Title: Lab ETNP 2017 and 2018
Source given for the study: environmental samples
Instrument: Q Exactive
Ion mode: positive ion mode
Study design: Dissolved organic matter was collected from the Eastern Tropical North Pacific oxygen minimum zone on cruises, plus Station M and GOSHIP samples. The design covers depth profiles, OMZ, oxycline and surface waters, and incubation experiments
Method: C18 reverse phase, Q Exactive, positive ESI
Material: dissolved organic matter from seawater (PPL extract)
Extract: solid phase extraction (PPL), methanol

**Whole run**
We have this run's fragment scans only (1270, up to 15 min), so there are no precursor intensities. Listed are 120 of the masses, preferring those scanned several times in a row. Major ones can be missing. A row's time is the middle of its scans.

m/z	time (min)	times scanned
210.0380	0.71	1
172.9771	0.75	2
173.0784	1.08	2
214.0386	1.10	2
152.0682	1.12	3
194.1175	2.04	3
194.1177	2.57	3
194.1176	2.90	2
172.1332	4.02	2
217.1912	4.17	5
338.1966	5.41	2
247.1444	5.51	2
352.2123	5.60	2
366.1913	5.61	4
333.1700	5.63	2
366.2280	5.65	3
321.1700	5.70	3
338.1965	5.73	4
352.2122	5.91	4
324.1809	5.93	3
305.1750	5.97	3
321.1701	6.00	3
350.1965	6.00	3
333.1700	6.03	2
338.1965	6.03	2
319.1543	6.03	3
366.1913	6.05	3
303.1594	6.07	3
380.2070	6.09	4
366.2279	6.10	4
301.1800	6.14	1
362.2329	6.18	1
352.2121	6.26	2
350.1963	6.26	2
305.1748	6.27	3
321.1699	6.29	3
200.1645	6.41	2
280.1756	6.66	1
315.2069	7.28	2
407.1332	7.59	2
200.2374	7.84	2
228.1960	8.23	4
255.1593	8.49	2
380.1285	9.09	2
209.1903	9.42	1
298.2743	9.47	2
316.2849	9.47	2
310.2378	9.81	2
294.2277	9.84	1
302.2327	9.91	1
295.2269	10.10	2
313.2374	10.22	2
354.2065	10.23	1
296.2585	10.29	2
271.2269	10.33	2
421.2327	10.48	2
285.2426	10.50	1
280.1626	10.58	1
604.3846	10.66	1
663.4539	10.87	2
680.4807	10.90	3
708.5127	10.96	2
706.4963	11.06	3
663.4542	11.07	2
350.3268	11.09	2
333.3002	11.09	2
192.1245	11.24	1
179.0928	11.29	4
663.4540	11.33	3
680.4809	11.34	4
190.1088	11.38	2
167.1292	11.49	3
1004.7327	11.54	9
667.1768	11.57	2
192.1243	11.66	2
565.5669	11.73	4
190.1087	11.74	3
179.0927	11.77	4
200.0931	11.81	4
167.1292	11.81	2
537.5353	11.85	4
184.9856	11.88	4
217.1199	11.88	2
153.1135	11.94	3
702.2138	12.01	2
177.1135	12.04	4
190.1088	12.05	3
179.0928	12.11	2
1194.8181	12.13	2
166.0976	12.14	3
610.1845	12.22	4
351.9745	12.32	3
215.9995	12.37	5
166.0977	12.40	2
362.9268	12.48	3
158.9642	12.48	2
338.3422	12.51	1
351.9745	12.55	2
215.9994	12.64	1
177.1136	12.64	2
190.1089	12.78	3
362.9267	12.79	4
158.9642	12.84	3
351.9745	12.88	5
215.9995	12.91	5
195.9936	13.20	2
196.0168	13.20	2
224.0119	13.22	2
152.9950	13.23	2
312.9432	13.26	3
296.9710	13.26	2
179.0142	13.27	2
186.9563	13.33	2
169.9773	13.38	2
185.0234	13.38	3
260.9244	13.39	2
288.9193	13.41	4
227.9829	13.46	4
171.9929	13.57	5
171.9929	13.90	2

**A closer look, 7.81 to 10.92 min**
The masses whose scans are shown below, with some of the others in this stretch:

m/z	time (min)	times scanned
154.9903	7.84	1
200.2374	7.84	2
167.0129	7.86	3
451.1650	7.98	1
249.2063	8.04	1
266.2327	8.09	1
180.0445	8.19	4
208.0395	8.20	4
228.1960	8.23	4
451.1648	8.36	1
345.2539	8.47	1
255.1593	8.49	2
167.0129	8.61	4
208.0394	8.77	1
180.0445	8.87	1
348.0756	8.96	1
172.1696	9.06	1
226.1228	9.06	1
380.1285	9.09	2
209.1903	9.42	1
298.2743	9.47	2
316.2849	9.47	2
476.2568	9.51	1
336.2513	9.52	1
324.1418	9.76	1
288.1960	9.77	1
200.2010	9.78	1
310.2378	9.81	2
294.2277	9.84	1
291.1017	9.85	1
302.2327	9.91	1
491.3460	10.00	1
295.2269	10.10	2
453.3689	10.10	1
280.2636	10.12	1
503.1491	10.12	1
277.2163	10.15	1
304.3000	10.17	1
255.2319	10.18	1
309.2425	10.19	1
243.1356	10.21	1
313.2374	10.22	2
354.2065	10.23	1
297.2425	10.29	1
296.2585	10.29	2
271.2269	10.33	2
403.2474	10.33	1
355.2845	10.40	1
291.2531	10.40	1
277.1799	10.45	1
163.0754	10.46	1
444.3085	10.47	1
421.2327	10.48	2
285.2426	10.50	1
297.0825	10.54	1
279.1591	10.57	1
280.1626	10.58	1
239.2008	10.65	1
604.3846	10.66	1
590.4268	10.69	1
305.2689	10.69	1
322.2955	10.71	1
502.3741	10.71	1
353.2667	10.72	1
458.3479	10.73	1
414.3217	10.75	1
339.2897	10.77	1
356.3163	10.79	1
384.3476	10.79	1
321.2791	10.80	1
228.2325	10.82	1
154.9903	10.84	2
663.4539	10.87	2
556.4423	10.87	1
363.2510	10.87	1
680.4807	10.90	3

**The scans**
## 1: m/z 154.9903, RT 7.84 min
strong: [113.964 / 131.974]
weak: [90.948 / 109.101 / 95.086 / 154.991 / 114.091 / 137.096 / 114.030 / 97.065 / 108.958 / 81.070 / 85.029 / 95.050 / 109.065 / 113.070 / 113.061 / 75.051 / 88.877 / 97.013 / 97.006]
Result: Likely iron adduct ion: FeC4H7N2O+. Estimated probability 0.92.

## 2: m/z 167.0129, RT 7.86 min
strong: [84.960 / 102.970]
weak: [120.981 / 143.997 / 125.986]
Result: Reads as inorganic or metal-containing ion. Estimated probability 0.80.

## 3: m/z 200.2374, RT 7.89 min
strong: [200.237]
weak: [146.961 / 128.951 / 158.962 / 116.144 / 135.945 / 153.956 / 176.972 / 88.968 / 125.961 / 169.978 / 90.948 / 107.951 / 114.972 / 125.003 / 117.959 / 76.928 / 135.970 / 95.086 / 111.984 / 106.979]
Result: Tentative composition C13H30N+. This spectrum alone may not be enough to confirm it.

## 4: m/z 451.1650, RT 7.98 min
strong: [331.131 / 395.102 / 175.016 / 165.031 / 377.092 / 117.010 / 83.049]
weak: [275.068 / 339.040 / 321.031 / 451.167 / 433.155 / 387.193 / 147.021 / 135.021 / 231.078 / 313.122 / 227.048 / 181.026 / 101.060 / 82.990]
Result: Tentative composition C19H33O8P2+. Estimated probability 0.61.
Annotated peaks:
- 83.049: C5H7O+
- 101.060: C5H9O2+
- 135.021: C4H8O3P+
- 147.021: C5H8O3P+
- 165.031: C5H10O4P+
- 175.016: C6H8O4P+
- 181.026: C5H10O5P+
- 227.048: C10H12O4P+
- 231.078: C10H16O4P+
- 339.040: C11H17O8P2+
- 377.092: C15H23O7P2+ (loss of C4H10O)
- 395.102: C15H25O8P2+ (loss of C4H8)
- 433.155: C19H31O7P2+ (loss of H2O)
- 451.167: precursor

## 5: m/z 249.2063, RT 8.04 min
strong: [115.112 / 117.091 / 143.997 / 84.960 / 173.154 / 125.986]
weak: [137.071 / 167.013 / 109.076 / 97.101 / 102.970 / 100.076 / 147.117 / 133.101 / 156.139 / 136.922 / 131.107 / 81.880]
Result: Ion C13H29O4+, likely [M+H]+ of C13H28O4; structure open. A better scan would help confirm this. Estimated probability 0.75.
Annotated peaks:
- 97.101: C7H13+
- 115.112: C7H15O+
- 117.091: C6H13O2+
- 131.107: C7H15O2+
- 133.101: C10H13+
- 147.117: C11H15+
- 173.154: C10H21O2+ (loss of C3H8O2)

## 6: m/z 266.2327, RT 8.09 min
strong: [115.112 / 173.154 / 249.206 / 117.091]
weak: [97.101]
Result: Appears at about the same time as scan 5, and together they fit one molecule, C13H28O4, as [M+H]+ there and [M+NH4]+ here. Likely Tri(propylene glycol) butyl ether, CCCCOCC(C)OCC(C)OCC(C)O (C13H28O4, [M+NH4]+). Estimated probability 0.71. Class: Organooxygen compounds.
Annotated peaks:
- 97.101: C7H13+
- 115.112: C7H15O+ from *C(C)COCCCC
- 117.091: C6H13O2+ from *CC(C)OCC(C)O
- 173.154: C10H21O2+ from *C(C)COC(C)COCCCC
- 249.206: C13H29O4+ (loss of NH3)
Structure candidates for C13H28O4 [M+NH4]+, most likely first:
- Tri(propylene glycol) butyl ether, CCCCOCC(C)OCC(C)OCC(C)O: 0.71
- 3-[3-(3-butoxypropoxy)propoxy]propan-1-ol, CCCCOCCCOCCCOCCCO: 0.08
- none of these: 0.21

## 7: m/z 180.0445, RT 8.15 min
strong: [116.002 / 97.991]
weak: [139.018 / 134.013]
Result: Likely calcium adduct ion: CaC6H10N3O+. Estimated probability 0.90.

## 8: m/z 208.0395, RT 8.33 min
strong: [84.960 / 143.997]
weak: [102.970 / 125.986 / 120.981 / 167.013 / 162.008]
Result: Likely calcium adduct ion: CaC7H10N3O2+. Estimated probability 0.80.

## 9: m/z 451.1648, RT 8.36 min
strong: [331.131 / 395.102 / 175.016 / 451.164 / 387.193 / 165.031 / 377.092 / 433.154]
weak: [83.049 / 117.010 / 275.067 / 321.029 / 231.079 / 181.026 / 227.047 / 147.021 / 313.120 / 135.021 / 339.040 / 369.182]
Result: Neutral losses: H2O to 433.154, C4H8 to 395.102. Ranked ion formulas (unconfirmed): C19H33O8P2+, score 0.84; C24H29NaO5P+, score 0.10. If right, neutral C19H32O8P2, [M+H]+. Assuming C19H33O8P2+: assigned product ions: 433.154 C19H31O7P2+, 395.102 C15H25O8P2+, 377.092 C15H23O7P2+, 339.040 C11H17O8P2+, 321.029 C11H15O7P2+, 313.120 C15H22O5P+, 231.079 C10H16O4P+, 227.047 C10H12O4P+, 181.026 C5H10O5P+, 175.016 C6H8O4P+, 165.031 C5H10O4P+, 147.021 C5H8O3P+, 135.021 C4H8O3P+, 83.049 C5H7O+. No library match.

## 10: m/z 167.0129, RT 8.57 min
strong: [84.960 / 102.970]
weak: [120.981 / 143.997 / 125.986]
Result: Reads as inorganic or metal-containing ion. Estimated probability 0.80.

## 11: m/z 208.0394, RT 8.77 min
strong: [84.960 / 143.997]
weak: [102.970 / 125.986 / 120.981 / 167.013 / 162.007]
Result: Likely calcium adduct ion: CaC7H10N3O2+. Estimated probability 0.80.

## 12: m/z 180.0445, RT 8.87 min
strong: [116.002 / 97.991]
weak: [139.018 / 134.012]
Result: Likely calcium adduct ion: CaC6H10N3O+. Estimated probability 0.90.

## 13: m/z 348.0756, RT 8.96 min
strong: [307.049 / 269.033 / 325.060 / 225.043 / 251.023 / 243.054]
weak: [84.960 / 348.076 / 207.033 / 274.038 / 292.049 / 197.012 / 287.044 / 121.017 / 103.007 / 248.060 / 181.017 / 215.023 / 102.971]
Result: Reads as metal adduct ion. Estimated probability 0.64.

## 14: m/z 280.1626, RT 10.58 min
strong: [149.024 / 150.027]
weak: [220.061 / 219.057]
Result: Composition C16H23O4+; not identified further. What was isolated is the M+1 isotope of that ion.

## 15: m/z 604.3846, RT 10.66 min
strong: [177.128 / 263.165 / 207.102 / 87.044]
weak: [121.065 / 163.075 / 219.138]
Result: Likely Cc1cc(CCC(=O)OCCOCCOCCOC(=O)CCc2cc(C)c(O)c(C(C)(C)C)c2)cc(C(C)(C)C)c1O (C34H50O8, [M+NH4]+). Estimated probability 0.85. Class: Benzene and substituted derivatives.
Annotated peaks:
- 87.044: C4H7O2+
- 121.065: C8H9O+
- 163.075: C10H11O2+
- 177.128: C12H17O+ from *Cc1cc(C)c(O)c(C(C)(C)C)c1
- 207.102: C12H15O3+
- 219.138: C14H19O2+ from *C(=O)CCc1cc(C)c(O)c(C(C)(C)C)c1
- 263.165: C16H23O3+ from *CCOC(=O)CCc1cc(C)c(O)c(C(C)(C)C)c1
Structure candidates for C34H50O8 [M+NH4]+, most likely first:
- Cc1cc(CCC(=O)OCCOCCOCCOC(=O)CCc2cc(C)c(O)c(C(C)(C)C)c2)cc(C(C)(C)C)c1O: 0.85
- none of these: 0.15

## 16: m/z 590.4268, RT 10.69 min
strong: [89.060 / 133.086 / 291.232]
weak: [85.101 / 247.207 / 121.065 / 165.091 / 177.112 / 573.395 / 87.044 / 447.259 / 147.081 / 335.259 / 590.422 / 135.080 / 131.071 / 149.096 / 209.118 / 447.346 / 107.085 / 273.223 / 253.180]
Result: [M+NH4]+ of C31H56O9; a weak lead is CCCCCCCCCc1ccc(OCCOCCOCCOCCOCCOCCOCCOCCO)cc1 or something close to it. Estimated probability 0.52. Class: Phenol ethers.
Annotated peaks:
- 85.101: C6H13+
- 87.044: C4H7O2+
- 121.065: C8H9O+
- 131.071: C6H11O3+
- 135.080: C9H11O+
- 147.081: C10H11O+
- 149.096: C10H13O+
- 165.091: C10H13O2+
- 209.118: C12H17O3+
- 247.207: C17H27O+
- 291.232: C19H31O2+
- 447.259: C22H39O9+
- 590.422: precursor
Structure candidates for C31H56O9 [M+NH4]+, most likely first:
- CCCCCCCCCc1ccc(OCCOCCOCCOCCOCCOCCOCCOCCO)cc1: 0.30
- CCCCCCC(C)(C)c1ccc(OCCOCCOCCOCCOCCOCCOCCOCCO)cc1: 0.20
- none of these: 0.50

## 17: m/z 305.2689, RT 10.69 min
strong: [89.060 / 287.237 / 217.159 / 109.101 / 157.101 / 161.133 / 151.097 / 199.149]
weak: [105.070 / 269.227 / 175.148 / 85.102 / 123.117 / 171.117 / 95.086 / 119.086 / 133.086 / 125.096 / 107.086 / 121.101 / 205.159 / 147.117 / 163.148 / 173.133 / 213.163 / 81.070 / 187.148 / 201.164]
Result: [M+H]+ of C17H36O4; a weak lead is 2-[2-(2-undecoxyethoxy)ethoxy]ethanol, CCCCCCCCCCCOCCOCCOCCO or something close to it. Estimated probability 0.57. Class: Organooxygen compounds.
Annotated peaks:
- 81.070: C6H9+
- 85.102: C6H13+
- 95.086: C7H11+
- 105.070: C8H9+
- 107.086: C8H11+
- 109.101: C8H13+
- 119.086: C9H11+
- 121.101: C9H13+
- 123.117: C9H15+
- 125.096: C8H13O+
- 147.117: C11H15+
- 151.097: C6H15O4+
- 161.133: C12H17+
- 163.148: C12H19+

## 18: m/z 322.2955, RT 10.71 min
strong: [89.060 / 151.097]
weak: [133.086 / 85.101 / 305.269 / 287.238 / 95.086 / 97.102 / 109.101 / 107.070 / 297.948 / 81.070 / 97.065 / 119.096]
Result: Comes out with scan 17, and together they fit one molecule, C17H36O4, as [M+H]+ there and [M+NH4]+ here. [M+NH4]+ of C17H36O4; a weak lead is 2-[2-(2-undecoxyethoxy)ethoxy]ethanol, CCCCCCCCCCCOCCOCCOCCO or something close to it. Estimated probability 0.68.
Annotated peaks:
- 81.070: C6H9+
- 85.101: C6H13+
- 95.086: C7H11+
- 97.065: C6H9O+
- 97.102: C7H13+
- 107.070: C4H11O3+
- 109.101: C8H13+
- 151.097: C6H15O4+
- 305.269: C17H37O4+ (loss of NH3)

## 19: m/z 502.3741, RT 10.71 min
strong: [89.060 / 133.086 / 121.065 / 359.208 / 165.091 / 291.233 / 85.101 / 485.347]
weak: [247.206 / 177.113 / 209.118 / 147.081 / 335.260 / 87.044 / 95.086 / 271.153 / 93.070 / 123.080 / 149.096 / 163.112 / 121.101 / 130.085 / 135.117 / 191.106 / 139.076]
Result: Ion C27H52NO7+, likely [M+NH4]+ of C27H48O7; structure open. Estimated probability 1.00. Class: Benzene and substituted derivatives.
Annotated peaks:
- 85.101: C6H13+
- 87.044: C4H7O2+
- 93.070: C7H9+
- 95.086: C7H11+
- 121.065: C8H9O+
- 121.101: C9H13+
- 123.080: C8H11O+
- 147.081: C10H11O+
- 149.096: C10H13O+
- 163.112: C11H15O+
- 165.091: C10H13O2+
- 247.206: C17H27O+
- 359.208: C18H31O7+
- 485.347: C27H49O7+ (loss of NH3)
Structure candidates for C27H48O7 [M+NH4]+, most likely first:
- CCCCCCC(C)(C)c1ccc(OCCOCCOCCOCCOCCOCCO)cc1: 0.21
- CCCCCCCCCc1ccc(OCCOCCOCCOCCOCCOCCO)cc1: 0.14
- none of these: 0.65

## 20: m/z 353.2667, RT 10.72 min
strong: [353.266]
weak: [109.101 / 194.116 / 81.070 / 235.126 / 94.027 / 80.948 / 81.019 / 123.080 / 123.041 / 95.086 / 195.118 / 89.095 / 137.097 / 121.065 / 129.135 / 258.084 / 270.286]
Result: Tentative composition C19H38NaO4+. A better scan would help confirm this. Estimated probability 0.74.
Annotated peaks:
- 81.070: C6H9+
- 89.095: C5H13O+
- 95.086: C7H11+
- 109.101: C8H13+
- 121.065: C8H9O+
- 123.041: C5H8NaO2+
- 123.080: C8H11O+
- 137.097: C9H13O+
- 353.266: precursor

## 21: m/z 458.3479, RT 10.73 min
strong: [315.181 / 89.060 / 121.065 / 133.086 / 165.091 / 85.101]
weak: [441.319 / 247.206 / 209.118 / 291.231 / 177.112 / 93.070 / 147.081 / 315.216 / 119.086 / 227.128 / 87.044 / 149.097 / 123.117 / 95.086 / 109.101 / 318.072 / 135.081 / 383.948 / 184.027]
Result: Ion C25H48NO6+, likely [M+NH4]+ of C25H44O6; structure open. Estimated probability 1.00. Class: Benzene and substituted derivatives.
Annotated peaks:
- 85.101: C6H13+
- 87.044: C4H7O2+
- 93.070: C7H9+
- 119.086: C9H11+
- 121.065: C8H9O+
- 123.117: C9H15+
- 147.081: C10H11O+
- 149.097: C10H13O+
- 165.091: C10H13O2+
- 209.118: C12H17O3+
- 227.128: C12H19O4+
- 247.206: C17H27O+
- 315.181: C16H27O6+
- 315.216: C17H31O5+
Structure candidates for C25H44O6 [M+NH4]+, most likely first:
- CCCCCCC(C)(C)c1ccc(OCCOCCOCCOCCOCCO)cc1: 0.28
- CCCCCCCCCc1ccc(OCCOCCOCCOCCOCCO)cc1: 0.14
- none of these: 0.58

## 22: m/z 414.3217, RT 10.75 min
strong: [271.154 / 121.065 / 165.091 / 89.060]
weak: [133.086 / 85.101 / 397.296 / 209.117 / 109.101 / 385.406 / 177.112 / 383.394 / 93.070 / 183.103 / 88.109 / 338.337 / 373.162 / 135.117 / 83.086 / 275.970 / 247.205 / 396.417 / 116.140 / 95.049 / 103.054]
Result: Ion C23H44NO5+, likely [M+NH4]+ of C23H40O5; structure open. Estimated probability 0.98.
Annotated peaks:
- 83.086: C6H11+
- 85.101: C6H13+
- 93.070: C7H9+
- 109.101: C8H13+
- 121.065: C8H9O+
- 135.117: C10H15+
- 165.091: C10H13O2+
- 183.103: C10H15O3+
- 209.117: C12H17O3+
- 271.154: C14H23O5+
- 397.296: C23H41O5+ (loss of NH3)

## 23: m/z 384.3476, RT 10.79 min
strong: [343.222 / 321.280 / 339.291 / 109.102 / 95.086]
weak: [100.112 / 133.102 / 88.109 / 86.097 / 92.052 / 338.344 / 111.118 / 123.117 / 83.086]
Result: Composition C23H46NO3+; not identified further. Estimated probability 0.98. Class: Carboxylic acids and derivatives.
Annotated peaks:
- 83.086: C6H11+
- 86.097: C5H12N+
- 95.086: C7H11+
- 100.112: C6H14N+
- 109.102: C8H13+
- 111.118: C8H15+
- 123.117: C9H15+
- 133.102: C10H13+
- 321.280: C21H37O2+
- 339.291: C21H39O3+ (loss of C2H7N)
Structure candidates for C23H45NO3 [M+H]+, most likely first:
- 2-(heptadecanoylamino)-4-methylpentanoic acid, CCCCCCCCCCCCCCCCC(=O)NC(CC(C)C)C(=O)O (in silico): 0.11
- N-Stearoyl valine, CCCCCCCCCCCCCCCCCC(=O)NC(C(=O)O)C(C)C: 0.08
- 2-(hexadecanoylamino)heptanoic acid, CCCCCCCCCCCCCCCC(=O)NC(CCCCC)C(=O)O: 0.04
- 2-(heptadecanoylamino)-3-methylpentanoic acid, CCCCCCCCCCCCCCCCC(=O)NC(C(=O)O)C(C)CC (in silico): 0.03
- Ala-C20:0, CCCCCCCCCCCCCCCCCCCC(=O)NC(C)C(=O)O (in silico): 0.03
- none of these: 0.71

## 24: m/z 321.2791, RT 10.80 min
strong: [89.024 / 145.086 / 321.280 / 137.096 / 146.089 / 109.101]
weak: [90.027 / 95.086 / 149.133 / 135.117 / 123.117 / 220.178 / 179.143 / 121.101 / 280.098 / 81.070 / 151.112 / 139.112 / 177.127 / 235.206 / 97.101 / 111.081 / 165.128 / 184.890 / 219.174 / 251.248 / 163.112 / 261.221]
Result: Ion C21H37O2+, likely [M+H]+ of C21H36O2; structure open.

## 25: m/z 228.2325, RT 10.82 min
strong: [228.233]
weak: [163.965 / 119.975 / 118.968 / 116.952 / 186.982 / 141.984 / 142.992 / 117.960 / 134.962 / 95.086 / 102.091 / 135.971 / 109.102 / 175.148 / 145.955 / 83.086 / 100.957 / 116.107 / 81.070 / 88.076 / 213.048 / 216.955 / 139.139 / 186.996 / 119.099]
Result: Composition C14H30NO+; not identified further.

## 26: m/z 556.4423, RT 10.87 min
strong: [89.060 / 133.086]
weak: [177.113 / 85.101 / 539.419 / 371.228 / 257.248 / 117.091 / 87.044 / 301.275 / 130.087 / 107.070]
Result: [M+NH4]+ of C28H58O9; a weak lead is Octaethylene glycol monododecyl ether, CCCCCCCCCCCCOCCOCCOCCOCCOCCOCCOCCOCCO or something close to it. Estimated probability 0.58. Class: Organooxygen compounds.
Annotated peaks:
- 85.101: C6H13+
- 87.044: C4H7O2+
- 89.060: C4H9O2+
- 117.091: C6H13O2+
- 133.086: C6H13O3+
- 177.113: C8H17O4+
- 257.248: C16H33O2+
- 371.228: C16H35O9+

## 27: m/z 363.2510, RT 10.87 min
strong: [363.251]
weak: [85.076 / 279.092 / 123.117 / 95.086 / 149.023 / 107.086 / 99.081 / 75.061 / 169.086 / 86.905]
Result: Tentative composition C20H36NaO4+. A better scan would help confirm this.

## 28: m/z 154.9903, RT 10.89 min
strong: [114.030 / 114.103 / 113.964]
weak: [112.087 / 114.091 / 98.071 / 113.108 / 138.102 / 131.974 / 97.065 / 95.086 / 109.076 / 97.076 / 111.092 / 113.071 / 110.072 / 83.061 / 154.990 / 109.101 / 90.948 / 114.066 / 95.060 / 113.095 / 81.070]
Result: No formula scored well. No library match.

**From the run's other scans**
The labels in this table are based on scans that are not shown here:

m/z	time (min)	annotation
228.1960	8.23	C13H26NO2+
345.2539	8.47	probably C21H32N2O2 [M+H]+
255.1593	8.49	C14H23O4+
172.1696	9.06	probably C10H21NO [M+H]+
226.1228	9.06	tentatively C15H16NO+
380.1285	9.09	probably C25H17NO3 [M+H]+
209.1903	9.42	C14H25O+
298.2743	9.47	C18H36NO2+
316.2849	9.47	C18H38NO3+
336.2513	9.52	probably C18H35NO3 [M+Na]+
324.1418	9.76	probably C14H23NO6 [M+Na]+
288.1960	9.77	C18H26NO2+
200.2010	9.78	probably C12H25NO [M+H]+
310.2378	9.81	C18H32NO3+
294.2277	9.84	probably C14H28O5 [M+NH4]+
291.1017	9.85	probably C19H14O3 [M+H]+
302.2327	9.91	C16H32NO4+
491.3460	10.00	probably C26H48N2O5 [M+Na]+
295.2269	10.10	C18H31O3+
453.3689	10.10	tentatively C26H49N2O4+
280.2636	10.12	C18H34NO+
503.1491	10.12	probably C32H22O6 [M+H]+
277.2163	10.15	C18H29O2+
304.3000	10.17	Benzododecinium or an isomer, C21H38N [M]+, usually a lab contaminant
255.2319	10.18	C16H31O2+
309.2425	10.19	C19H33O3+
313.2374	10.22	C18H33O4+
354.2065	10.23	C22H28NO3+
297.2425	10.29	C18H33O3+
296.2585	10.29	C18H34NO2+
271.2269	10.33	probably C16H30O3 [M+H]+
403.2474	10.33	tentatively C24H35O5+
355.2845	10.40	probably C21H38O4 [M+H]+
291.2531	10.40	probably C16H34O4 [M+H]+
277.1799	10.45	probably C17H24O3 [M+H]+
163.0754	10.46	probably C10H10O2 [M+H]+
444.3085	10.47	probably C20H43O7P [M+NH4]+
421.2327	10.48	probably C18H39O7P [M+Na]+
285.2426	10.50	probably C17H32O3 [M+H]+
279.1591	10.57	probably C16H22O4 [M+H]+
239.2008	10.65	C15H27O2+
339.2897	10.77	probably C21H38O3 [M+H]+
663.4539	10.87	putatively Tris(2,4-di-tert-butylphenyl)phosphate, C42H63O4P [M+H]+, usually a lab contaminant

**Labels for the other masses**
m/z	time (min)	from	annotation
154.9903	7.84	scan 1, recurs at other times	probably an iron adduct ion (perhaps background, or a peak's tail)
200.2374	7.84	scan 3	tentatively C13H30N+
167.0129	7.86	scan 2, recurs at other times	probably an inorganic or metal-containing ion (perhaps background, or a peak's tail)
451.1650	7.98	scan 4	tentatively C19H33O8P2+
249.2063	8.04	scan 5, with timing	probably [M+H]+ of the molecule that gives 266.2327 (likely Tri(propylene glycol) butyl ether), usually a lab contaminant
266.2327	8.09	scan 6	likely Tri(propylene glycol) butyl ether, C13H28O4 [M+NH4]+, usually a lab contaminant
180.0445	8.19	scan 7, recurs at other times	probably a calcium adduct ion (perhaps background, or a peak's tail)
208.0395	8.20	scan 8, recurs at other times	probably a calcium adduct ion (perhaps background, or a peak's tail)
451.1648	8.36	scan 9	unlabelled
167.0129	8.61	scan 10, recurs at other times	probably an inorganic or metal-containing ion (perhaps background, or a peak's tail)
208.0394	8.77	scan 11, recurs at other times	probably a calcium adduct ion (perhaps background, or a peak's tail)
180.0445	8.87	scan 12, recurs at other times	probably a calcium adduct ion (perhaps background, or a peak's tail)
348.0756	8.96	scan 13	probably a metal adduct ion
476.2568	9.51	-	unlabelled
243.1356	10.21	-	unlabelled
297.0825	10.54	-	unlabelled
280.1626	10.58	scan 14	perhaps an isotope peak of C16H23O4+
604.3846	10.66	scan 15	likely Cc1cc(CCC(=O)OCCOCCOCCOC(=O)CCc2cc(C)c(O)c(C(C)(C)C)c2)cc(C(C)(C)C)c1O, C34H50O8 [M+NH4]+, usually a lab contaminant
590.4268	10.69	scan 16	tentatively CCCCCCCCCc1ccc(OCCOCCOCCOCCOCCOCCOCCOCCO)cc1 or an isomer, C31H56O9 [M+NH4]+, usually a lab contaminant
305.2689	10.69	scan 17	tentatively 2-[2-(2-undecoxyethoxy)ethoxy]ethanol or an isomer, C17H36O4 [M+H]+, usually a lab contaminant
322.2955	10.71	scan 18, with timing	probably [M+NH4]+ of the molecule that gives 305.2689 (tentatively 2-[2-(2-undecoxyethoxy)ethoxy]ethanol or an isomer), usually a lab contaminant
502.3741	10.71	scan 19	probably C27H48O7 [M+NH4]+
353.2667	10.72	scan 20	tentatively C19H38NaO4+
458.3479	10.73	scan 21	probably C25H44O6 [M+NH4]+
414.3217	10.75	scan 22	probably C23H40O5 [M+NH4]+
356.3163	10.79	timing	probably [M+NH4]+ of the molecule that gives 339.2897 (C21H38O3)
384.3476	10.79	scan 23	C23H46NO3+
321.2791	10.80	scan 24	probably C21H36O2 [M+H]+
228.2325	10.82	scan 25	probably C14H30NO+
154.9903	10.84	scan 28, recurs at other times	unlabelled (perhaps background, or a peak's tail)
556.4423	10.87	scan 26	tentatively Octaethylene glycol monododecyl ether or an isomer, C28H58O9 [M+NH4]+, usually a lab contaminant
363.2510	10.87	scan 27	tentatively C20H36NaO4+
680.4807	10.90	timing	probably [M+NH4]+ of the molecule that gives 663.4539 (putatively Tris(2,4-di-tert-butylphenyl)phosphate), usually a lab contaminant

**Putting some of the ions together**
- At 8.09 min, 2 masses probably come from one molecule, likely Tri(propylene glycol) butyl ether (C13H28O4), usually a lab contaminant: 266.2327 [M+NH4]+ and 249.2063 [M+H]+.
- At 10.69 min, 2 masses probably come from one molecule, tentatively 2-[2-(2-undecoxyethoxy)ethoxy]ethanol or an isomer (C17H36O4), usually a lab contaminant: 305.2689 [M+H]+ and 322.2955 [M+NH4]+.
- At 10.77 min, 2 masses probably come from one molecule, C21H38O3: 339.2897 [M+H]+ and 356.3163 [M+NH4]+.
- At 10.87 min, 2 masses probably come from one molecule, putatively Tris(2,4-di-tert-butylphenyl)phosphate (C42H63O4P), usually a lab contaminant: 663.4539 [M+H]+ and 680.4807 [M+NH4]+.